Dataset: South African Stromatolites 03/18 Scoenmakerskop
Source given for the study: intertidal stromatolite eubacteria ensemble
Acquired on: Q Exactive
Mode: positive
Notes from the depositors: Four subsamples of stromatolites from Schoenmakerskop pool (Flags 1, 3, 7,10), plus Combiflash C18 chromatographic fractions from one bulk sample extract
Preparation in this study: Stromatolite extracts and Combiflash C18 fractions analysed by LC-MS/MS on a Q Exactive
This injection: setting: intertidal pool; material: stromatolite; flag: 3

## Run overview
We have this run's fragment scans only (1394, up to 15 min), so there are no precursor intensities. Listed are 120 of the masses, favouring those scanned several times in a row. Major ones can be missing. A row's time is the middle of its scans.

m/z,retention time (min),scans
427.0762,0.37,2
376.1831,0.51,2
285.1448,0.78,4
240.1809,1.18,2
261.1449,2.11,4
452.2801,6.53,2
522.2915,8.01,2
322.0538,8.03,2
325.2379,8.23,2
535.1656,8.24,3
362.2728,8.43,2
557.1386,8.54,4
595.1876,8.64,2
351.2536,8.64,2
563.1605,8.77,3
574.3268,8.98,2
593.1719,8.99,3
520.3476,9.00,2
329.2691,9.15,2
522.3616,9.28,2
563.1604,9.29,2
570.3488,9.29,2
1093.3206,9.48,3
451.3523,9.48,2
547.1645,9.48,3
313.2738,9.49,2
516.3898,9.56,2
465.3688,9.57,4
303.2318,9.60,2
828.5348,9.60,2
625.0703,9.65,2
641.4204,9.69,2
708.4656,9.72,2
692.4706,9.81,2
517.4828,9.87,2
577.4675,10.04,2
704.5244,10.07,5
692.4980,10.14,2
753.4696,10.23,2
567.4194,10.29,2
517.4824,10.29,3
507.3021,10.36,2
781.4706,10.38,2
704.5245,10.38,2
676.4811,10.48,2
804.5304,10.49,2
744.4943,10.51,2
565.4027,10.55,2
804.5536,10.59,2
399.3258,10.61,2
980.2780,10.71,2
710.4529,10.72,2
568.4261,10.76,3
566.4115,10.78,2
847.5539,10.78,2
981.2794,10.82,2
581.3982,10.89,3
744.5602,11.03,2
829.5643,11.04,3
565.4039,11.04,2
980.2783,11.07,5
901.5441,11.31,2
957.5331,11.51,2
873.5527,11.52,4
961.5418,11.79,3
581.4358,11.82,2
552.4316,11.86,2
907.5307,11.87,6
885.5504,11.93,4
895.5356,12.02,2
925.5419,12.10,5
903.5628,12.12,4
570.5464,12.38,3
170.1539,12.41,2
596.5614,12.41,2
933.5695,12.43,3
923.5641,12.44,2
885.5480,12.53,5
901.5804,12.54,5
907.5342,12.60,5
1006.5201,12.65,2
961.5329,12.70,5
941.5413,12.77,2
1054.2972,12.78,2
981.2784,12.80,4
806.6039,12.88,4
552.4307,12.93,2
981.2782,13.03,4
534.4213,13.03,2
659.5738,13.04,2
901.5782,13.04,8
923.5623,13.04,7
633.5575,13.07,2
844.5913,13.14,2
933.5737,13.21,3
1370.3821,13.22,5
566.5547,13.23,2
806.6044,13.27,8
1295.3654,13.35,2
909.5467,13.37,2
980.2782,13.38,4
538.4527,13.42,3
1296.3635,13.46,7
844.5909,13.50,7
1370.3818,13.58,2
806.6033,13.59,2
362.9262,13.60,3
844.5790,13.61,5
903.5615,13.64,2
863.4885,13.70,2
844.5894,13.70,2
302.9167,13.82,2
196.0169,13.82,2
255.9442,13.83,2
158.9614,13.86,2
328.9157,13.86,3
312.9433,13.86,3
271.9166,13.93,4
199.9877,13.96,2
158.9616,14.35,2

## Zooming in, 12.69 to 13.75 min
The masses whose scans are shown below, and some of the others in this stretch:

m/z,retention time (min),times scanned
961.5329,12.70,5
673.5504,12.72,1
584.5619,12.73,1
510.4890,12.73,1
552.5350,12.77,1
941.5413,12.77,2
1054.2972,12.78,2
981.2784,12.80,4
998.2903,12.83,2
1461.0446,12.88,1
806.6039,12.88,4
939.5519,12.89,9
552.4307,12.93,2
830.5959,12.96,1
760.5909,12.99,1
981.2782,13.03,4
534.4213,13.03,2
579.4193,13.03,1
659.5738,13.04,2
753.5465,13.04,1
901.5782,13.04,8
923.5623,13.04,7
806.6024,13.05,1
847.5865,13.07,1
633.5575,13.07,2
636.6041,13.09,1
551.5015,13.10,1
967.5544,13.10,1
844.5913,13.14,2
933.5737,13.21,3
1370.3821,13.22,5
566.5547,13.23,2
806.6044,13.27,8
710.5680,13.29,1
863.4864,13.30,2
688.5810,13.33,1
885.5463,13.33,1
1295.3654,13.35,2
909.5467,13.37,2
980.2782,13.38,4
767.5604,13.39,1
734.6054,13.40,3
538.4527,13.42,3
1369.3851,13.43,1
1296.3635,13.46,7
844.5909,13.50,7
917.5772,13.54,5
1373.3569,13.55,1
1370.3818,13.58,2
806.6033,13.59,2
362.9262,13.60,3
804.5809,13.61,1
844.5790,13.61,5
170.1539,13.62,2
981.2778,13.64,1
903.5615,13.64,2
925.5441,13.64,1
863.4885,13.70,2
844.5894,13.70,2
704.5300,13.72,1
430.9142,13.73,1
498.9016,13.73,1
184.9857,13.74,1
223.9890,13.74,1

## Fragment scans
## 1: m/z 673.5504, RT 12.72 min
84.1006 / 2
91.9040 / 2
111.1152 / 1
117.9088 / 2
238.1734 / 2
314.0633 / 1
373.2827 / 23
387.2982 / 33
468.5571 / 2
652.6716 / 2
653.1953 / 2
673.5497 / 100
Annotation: Tentatively CCCCCC=CCCCCCCCC(=O)OC(CCCCCCCCCC)CCCCCCCC(=O)NC(CCCN)C(=O)O or a related isomer (C39H74N2O5, [M+Na]+). Confidence 0.50. Class: Carboxylic acids and derivatives. This ion alone may not settle the call.

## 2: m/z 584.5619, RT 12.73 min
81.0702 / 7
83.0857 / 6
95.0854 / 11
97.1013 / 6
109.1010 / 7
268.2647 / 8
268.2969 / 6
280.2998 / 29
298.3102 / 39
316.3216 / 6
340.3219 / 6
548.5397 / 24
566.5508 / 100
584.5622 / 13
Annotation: C36H74NO4+; most likely C36H73NO4 as [M+H]+. No structure assigned. Confidence 0.98. Class: Sphingolipids.

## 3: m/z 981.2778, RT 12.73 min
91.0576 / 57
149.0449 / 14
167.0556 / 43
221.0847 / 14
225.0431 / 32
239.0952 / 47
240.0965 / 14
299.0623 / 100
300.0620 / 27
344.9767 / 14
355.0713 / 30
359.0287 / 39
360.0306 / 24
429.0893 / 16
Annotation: Reads as siloxane background ion. Confidence 0.95.

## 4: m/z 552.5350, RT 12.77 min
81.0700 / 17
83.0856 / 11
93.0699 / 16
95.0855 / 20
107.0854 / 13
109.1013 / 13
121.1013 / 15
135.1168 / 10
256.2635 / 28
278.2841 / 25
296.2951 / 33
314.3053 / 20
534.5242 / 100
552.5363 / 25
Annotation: C35H70NO3+; most likely C35H69NO3 as [M+H]+. No structure assigned. Confidence 0.98. Class: Sphingolipids.

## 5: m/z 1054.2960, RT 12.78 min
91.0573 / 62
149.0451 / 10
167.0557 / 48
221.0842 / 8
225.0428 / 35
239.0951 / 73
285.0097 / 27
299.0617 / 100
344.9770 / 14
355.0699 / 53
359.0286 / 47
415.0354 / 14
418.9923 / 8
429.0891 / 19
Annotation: Reads as siloxane background ion. Confidence 0.95.

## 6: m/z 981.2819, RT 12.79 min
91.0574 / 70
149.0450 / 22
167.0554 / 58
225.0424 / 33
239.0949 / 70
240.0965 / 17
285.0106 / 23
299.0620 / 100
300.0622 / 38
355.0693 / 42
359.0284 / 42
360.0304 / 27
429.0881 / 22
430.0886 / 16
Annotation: Reads as siloxane background ion. Confidence 0.95.

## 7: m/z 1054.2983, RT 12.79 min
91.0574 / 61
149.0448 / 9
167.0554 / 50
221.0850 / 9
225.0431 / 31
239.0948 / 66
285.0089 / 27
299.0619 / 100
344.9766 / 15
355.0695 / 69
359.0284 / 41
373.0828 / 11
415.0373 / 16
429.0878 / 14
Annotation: Reads as siloxane background ion. Confidence 0.95.

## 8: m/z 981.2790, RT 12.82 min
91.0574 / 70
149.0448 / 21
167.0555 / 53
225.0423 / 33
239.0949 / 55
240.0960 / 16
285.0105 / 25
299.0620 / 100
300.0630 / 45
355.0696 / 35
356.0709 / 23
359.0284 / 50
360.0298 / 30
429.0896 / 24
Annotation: Reads as siloxane background ion. Confidence 0.95.

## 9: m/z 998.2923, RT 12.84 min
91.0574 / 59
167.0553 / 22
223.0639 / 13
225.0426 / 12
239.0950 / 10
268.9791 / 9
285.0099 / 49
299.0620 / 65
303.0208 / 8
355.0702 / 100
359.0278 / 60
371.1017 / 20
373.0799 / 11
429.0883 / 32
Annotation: Reads as siloxane background ion. Confidence 0.95.

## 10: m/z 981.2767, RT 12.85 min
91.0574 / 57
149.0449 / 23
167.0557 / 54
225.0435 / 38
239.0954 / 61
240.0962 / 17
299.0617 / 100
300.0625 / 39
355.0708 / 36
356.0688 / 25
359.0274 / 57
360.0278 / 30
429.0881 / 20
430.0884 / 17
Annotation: Reads as siloxane background ion. Confidence 0.95.

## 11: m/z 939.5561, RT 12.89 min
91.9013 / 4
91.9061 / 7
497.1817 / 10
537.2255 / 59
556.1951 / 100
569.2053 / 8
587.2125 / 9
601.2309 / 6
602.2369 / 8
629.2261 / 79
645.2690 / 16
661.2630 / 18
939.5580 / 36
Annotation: Tentative composition C56H76N4NaO7+. This ion alone may not settle the call. Confidence 0.55.

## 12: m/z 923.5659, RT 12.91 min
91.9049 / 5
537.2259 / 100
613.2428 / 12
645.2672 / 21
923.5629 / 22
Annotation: C56H76N4NaO6+; most likely C56H76N4O6 as [M+Na]+. No structure assigned. Confidence 0.81. Class: Tetrapyrroles and derivatives. This ion alone may not settle the call.

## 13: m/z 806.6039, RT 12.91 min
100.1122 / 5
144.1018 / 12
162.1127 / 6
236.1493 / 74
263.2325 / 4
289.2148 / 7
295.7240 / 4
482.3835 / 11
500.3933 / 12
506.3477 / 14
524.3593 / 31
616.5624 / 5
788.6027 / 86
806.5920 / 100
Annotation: Low-mass fragments fit 162.1127 C7H16NO3+, 100.1122 C6H14N+.

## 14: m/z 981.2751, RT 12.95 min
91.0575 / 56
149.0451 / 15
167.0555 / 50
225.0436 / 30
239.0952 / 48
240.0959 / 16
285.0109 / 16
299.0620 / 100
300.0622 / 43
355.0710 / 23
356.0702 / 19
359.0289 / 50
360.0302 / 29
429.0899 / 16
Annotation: Reads as siloxane background ion. Confidence 0.95.

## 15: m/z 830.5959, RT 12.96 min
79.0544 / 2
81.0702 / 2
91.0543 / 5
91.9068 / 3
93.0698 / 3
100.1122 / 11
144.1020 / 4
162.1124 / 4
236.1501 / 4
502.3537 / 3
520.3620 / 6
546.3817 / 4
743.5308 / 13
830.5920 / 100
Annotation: Level 3: DGTS 42:11 | C52H79NO7 | [M+H]+.

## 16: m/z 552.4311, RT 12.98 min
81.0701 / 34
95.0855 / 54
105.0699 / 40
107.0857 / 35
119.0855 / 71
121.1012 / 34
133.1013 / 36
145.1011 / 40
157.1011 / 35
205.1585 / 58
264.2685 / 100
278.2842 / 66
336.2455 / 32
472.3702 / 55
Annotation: Low-mass fragments fit 145.1011 C11H13+, 133.1013 C10H13+, 119.0855 C9H11+, 105.0699 C8H9+, 95.0855 C7H11+.

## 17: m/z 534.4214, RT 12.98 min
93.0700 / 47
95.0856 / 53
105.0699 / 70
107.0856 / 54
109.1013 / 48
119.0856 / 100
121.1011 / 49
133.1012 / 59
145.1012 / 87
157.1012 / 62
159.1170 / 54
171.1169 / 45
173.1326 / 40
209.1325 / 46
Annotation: Low-mass fragments fit 157.1012 C12H13+, 145.1012 C11H13+, 133.1012 C10H13+, 119.0856 C9H11+, 105.0699 C8H9+.

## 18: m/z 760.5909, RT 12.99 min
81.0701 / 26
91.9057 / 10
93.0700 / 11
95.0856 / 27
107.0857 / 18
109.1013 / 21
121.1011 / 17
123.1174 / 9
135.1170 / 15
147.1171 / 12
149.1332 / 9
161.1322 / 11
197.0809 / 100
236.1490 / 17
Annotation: Low-mass fragments fit 121.1011 C9H13+, 109.1013 C8H13+, 107.0857 C8H11+, 95.0856 C7H11+, 81.0701 C6H9+.

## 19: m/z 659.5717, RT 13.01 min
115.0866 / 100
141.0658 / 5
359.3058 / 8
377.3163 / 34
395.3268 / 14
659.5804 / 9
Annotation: Ranked ion formulas (unconfirmed): C41H75N2O4+, score 0.81. Low-mass fragments fit 115.0866 C5H11N2O+.

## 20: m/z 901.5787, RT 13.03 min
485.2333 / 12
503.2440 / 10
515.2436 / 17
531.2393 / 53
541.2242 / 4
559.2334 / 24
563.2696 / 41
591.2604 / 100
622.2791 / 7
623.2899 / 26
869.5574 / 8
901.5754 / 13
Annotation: Appears at about the same time as scan 12, and the two masses fit one molecule, C56H76N4O6, as [M+Na]+ there and [M+H]+ here. The ion is then C56H77N4O6+.

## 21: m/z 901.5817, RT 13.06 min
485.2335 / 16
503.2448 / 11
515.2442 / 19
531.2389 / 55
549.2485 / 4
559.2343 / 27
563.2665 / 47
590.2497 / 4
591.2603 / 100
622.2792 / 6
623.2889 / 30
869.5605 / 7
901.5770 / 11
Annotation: Elutes with scan 12, and together they fit one molecule, C56H76N4O6, as [M+Na]+ there and [M+H]+ here. That would make the ion C56H77N4O6+.

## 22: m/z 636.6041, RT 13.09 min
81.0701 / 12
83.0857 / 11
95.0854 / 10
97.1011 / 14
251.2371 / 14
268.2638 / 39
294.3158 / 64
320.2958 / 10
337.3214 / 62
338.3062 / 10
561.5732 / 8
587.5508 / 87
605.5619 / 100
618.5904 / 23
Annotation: Assigned ions: 605.5619 C38H73N2O3+, 587.5508 C38H71N2O2+. Formula only (level 4): C39H77N3O3, [M+H]+.

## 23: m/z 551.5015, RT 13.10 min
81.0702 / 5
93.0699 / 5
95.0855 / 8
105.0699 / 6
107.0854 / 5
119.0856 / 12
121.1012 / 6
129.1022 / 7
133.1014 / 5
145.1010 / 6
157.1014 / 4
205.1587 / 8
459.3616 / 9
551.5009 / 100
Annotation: Low-mass fragments fit 145.1010 C11H13+, 121.1012 C9H13+, 119.0856 C9H11+, 105.0699 C8H9+, 95.0855 C7H11+.

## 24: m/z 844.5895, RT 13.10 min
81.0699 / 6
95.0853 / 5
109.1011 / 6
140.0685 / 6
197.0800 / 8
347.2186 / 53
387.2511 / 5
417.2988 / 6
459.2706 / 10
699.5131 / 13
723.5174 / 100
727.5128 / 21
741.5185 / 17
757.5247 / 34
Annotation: Low-mass fragments fit 109.1011 C8H13+, 95.0853 C7H11+, 81.0699 C6H9+.

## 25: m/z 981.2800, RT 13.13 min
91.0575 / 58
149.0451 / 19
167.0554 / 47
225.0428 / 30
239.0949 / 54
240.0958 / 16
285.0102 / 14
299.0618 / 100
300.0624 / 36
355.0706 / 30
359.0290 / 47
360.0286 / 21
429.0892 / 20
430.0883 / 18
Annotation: Reads as siloxane background ion. Confidence 0.95.

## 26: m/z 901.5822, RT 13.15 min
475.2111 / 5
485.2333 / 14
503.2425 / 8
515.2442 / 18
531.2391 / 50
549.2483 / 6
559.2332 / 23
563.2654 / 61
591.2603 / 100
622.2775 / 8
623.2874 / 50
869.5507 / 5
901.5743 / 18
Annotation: This mass peaks at the same time as that of scan 12, and together they fit one molecule, C56H76N4O6, as [M+Na]+ there and [M+H]+ here. The ion is then C56H77N4O6+.

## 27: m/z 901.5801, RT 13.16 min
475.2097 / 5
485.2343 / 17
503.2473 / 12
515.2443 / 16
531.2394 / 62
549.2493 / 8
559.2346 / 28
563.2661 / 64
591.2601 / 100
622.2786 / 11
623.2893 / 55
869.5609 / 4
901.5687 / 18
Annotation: This mass peaks at the same time as that of scan 12, and the two masses fit one molecule, C56H76N4O6, as [M+Na]+ there and [M+H]+ here. So this ion is probably C56H77N4O6+.

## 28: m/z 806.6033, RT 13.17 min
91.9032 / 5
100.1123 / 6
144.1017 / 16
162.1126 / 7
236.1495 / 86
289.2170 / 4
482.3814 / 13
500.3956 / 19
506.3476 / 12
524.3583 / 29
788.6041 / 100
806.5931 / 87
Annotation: Low-mass fragments fit 162.1126 C7H16NO3+, 100.1123 C6H14N+.

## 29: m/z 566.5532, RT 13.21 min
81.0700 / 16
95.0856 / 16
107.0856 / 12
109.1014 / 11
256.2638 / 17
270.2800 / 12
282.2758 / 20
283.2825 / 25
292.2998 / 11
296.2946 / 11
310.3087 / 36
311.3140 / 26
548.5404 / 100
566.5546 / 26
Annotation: Assigned ions: 548.5404 C36H70NO2+, 270.2800 C17H36NO+, 256.2638 C16H34NO+, 107.0856 C8H11+, 95.0856 C7H11+, 81.0700 C6H9+. The ion is C36H72NO3+. Confidence 0.94.

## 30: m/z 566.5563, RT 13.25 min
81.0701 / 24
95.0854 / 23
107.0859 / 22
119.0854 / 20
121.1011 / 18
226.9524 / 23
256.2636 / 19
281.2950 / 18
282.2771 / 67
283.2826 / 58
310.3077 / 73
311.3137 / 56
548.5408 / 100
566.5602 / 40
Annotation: Low-mass fragments fit 121.1011 C9H13+, 119.0854 C9H11+, 107.0859 C8H11+, 95.0854 C7H11+, 81.0701 C6H9+.

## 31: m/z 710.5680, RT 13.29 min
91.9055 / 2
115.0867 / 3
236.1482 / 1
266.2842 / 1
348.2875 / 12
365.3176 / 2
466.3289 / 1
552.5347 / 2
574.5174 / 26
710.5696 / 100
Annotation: Tentative composition C43H77NNaO5+. This ion alone may not settle the call. Confidence 0.72.

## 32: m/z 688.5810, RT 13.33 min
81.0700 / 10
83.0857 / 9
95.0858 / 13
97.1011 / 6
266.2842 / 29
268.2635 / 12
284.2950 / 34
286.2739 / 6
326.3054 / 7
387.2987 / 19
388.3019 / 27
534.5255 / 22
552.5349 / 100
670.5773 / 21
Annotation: Low-mass fragments fit 97.1011 C7H13+, 95.0858 C7H11+, 83.0857 C6H11+, 81.0700 C6H9+.

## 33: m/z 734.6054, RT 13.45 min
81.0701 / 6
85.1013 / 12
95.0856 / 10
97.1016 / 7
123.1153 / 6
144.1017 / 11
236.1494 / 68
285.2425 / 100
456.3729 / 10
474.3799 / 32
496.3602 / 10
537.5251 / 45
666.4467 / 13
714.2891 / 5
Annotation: Assigned ions: 537.5251 C35H69O3+, 285.2425 C17H33O3+, 85.1013 C6H13+. Tentatively the lipid PE O-36:0 (C41H84NO7P, [M+H]+). Confidence 0.65.

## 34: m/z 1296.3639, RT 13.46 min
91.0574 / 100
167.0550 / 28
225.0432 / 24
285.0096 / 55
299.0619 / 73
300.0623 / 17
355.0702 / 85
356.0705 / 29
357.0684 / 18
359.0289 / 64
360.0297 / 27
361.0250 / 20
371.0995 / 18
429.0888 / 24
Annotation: Reads as siloxane background ion. Confidence 0.95.

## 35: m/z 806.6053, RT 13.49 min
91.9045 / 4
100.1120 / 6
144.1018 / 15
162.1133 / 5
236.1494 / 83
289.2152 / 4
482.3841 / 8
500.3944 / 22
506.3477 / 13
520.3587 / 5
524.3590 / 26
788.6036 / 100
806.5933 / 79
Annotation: Low-mass fragments fit 162.1133 C7H16NO3+, 100.1120 C6H14N+.

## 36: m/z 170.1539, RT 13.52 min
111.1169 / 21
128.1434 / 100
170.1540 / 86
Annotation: C10H20NO+; most likely C10H19NO as [M+H]+. No structure assigned. Confidence 0.90.

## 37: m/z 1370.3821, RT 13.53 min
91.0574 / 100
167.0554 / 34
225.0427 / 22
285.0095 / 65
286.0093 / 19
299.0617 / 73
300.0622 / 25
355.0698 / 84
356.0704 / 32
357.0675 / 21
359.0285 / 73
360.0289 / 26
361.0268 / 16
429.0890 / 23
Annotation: Reads as siloxane background ion. Confidence 0.95.

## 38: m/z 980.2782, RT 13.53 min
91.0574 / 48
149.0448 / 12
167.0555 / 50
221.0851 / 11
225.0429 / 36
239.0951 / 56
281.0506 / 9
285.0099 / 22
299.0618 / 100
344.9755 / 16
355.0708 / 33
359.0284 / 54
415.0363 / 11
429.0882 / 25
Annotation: Reads as siloxane background ion. Confidence 0.95.

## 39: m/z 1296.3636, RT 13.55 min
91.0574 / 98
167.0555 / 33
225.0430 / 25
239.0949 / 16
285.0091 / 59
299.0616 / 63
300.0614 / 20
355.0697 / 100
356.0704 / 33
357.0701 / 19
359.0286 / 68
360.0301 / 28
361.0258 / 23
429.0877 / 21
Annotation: Reads as siloxane background ion. Confidence 0.95.

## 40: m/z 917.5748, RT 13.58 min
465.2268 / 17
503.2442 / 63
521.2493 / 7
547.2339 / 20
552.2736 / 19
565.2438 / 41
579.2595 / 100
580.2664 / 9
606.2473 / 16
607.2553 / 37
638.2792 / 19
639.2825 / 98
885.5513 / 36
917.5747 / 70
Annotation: Tentative composition C56H77N4O7+. Confidence 0.54.
Ranked candidates for C56H76N4O7 [M+H]+:
C=Cc1c(C)c2cc3nc(c4c5nc(cc6[nH]c(cc1[nH]2)c(C)c6CC)C(C)=C5C(=O)OC4(OC)C(=O)OC)C(CCC(=O)OCC=C(C)CCCC(C)CCCC(C)CCCC(C)C)C3C 27%
C=Cc1c2[nH]c(c1C)C=C1N=C(C(=C(O)C(=O)OC)C3=NC(=CC4=NC(=C2)C(C)=C4CC)C(C)=C3C(=O)OC)C(CCC(=O)OCC=C(C)CCCC(C)CCCC(C)CCCC(C)C)C1C 4%
none of these 69%

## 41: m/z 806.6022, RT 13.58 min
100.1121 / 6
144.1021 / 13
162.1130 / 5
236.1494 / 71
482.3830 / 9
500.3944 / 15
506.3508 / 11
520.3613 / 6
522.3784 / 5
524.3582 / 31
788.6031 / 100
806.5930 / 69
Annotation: Low-mass fragments fit 144.1021 C7H14NO2+, 100.1121 C6H14N+.

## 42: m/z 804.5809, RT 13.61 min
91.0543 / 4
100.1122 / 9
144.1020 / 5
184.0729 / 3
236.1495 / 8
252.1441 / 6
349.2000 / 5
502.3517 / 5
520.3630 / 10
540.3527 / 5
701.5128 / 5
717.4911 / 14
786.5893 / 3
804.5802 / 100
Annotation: DGTS 40:10, C50H77NO7, [M+H]+; DGTS or DGTA betaine lipid by its class-specific fragments.

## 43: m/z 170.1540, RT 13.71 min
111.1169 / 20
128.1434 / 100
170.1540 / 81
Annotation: C10H20NO+; most likely C10H19NO as [M+H]+. No structure assigned. Confidence 0.90.

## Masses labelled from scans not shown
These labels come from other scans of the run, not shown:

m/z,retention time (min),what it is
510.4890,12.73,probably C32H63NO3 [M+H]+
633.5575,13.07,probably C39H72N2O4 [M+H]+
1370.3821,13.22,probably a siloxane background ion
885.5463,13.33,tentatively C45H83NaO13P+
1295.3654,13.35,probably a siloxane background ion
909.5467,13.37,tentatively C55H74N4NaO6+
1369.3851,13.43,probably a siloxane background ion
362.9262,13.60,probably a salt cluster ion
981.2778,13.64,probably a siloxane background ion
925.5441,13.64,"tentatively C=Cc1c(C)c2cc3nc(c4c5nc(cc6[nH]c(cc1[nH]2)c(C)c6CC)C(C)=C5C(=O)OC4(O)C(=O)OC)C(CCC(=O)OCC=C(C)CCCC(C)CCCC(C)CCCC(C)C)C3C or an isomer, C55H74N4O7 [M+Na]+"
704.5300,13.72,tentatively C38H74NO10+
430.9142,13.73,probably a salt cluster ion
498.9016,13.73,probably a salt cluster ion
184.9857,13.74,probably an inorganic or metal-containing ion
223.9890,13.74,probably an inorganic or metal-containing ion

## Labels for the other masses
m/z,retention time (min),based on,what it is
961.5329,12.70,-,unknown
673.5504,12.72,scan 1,"tentatively CCCCCC=CCCCCCCCC(=O)OC(CCCCCCCCCC)CCCCCCCC(=O)NC(CCCN)C(=O)O or an isomer, C39H74N2O5 [M+Na]+"
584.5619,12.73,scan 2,probably C36H73NO4 [M+H]+
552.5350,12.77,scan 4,probably C35H69NO3 [M+H]+
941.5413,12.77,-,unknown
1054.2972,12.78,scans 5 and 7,probably a siloxane background ion
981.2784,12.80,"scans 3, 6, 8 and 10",probably a siloxane background ion
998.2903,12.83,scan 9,probably a siloxane background ion
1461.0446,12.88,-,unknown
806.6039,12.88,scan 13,unknown
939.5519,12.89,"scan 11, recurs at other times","tentatively C56H76N4NaO7+ (perhaps background, or a peak's tail)"
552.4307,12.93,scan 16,unknown
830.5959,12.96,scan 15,"DGTS 42:11, C52H79NO7 [M+H]+"
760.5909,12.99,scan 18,unknown
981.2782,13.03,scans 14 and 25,probably a siloxane background ion
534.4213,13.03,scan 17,unknown
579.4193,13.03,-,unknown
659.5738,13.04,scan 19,unknown
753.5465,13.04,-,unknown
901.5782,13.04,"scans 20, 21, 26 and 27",probably C56H76N4O6 [M+H]+
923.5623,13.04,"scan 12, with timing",probably [M+Na]+ of the molecule that gives 901.5782 (C56H76N4O6)
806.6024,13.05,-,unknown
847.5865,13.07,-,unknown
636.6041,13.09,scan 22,probably C39H77N3O3 [M+H]+
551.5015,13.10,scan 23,unknown
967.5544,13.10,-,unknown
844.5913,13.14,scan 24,unknown
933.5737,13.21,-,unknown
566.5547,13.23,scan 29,C36H72NO3+
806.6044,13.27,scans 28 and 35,unknown
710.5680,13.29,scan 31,tentatively C43H77NNaO5+
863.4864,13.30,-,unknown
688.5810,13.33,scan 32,unknown
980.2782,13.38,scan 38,probably a siloxane background ion
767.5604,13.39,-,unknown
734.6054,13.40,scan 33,"tentatively PE O-36:0, C41H84NO7P [M+H]+"
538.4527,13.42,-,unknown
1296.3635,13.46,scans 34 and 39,probably a siloxane background ion
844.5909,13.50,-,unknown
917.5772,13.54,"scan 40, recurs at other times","tentatively C56H77N4O7+ (perhaps background, or a peak's tail)"
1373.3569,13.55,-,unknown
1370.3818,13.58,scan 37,probably a siloxane background ion
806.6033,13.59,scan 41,unknown
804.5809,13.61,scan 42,"DGTS 40:10, C50H77NO7 [M+H]+"
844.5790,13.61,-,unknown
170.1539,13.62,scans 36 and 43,probably C10H19NO [M+H]+
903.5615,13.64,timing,probably [M+H]+ of the molecule that gives 925.5441 (C55H74N4O7)
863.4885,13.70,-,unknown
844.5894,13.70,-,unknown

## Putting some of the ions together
- At 13.04 min, 2 masses probably come from one molecule, C56H76N4O6: 901.5782 [M+H]+ and 923.5623 [M+Na]+.
- At 13.64 min, 2 masses probably come from one molecule, tentatively C=Cc1c(C)c2cc3nc(c4c5nc(cc6[nH]c(cc1[nH]2)c(C)c6CC)C(C)=C5C(=O)OC4(O)C(=O)OC)C(CCC(=O)OCC=C(C)CCCC(C)CCCC(C)CCCC(C)C)C3C or an isomer (C55H74N4O7): 925.5441 [M+Na]+ and 903.5615 [M+H]+.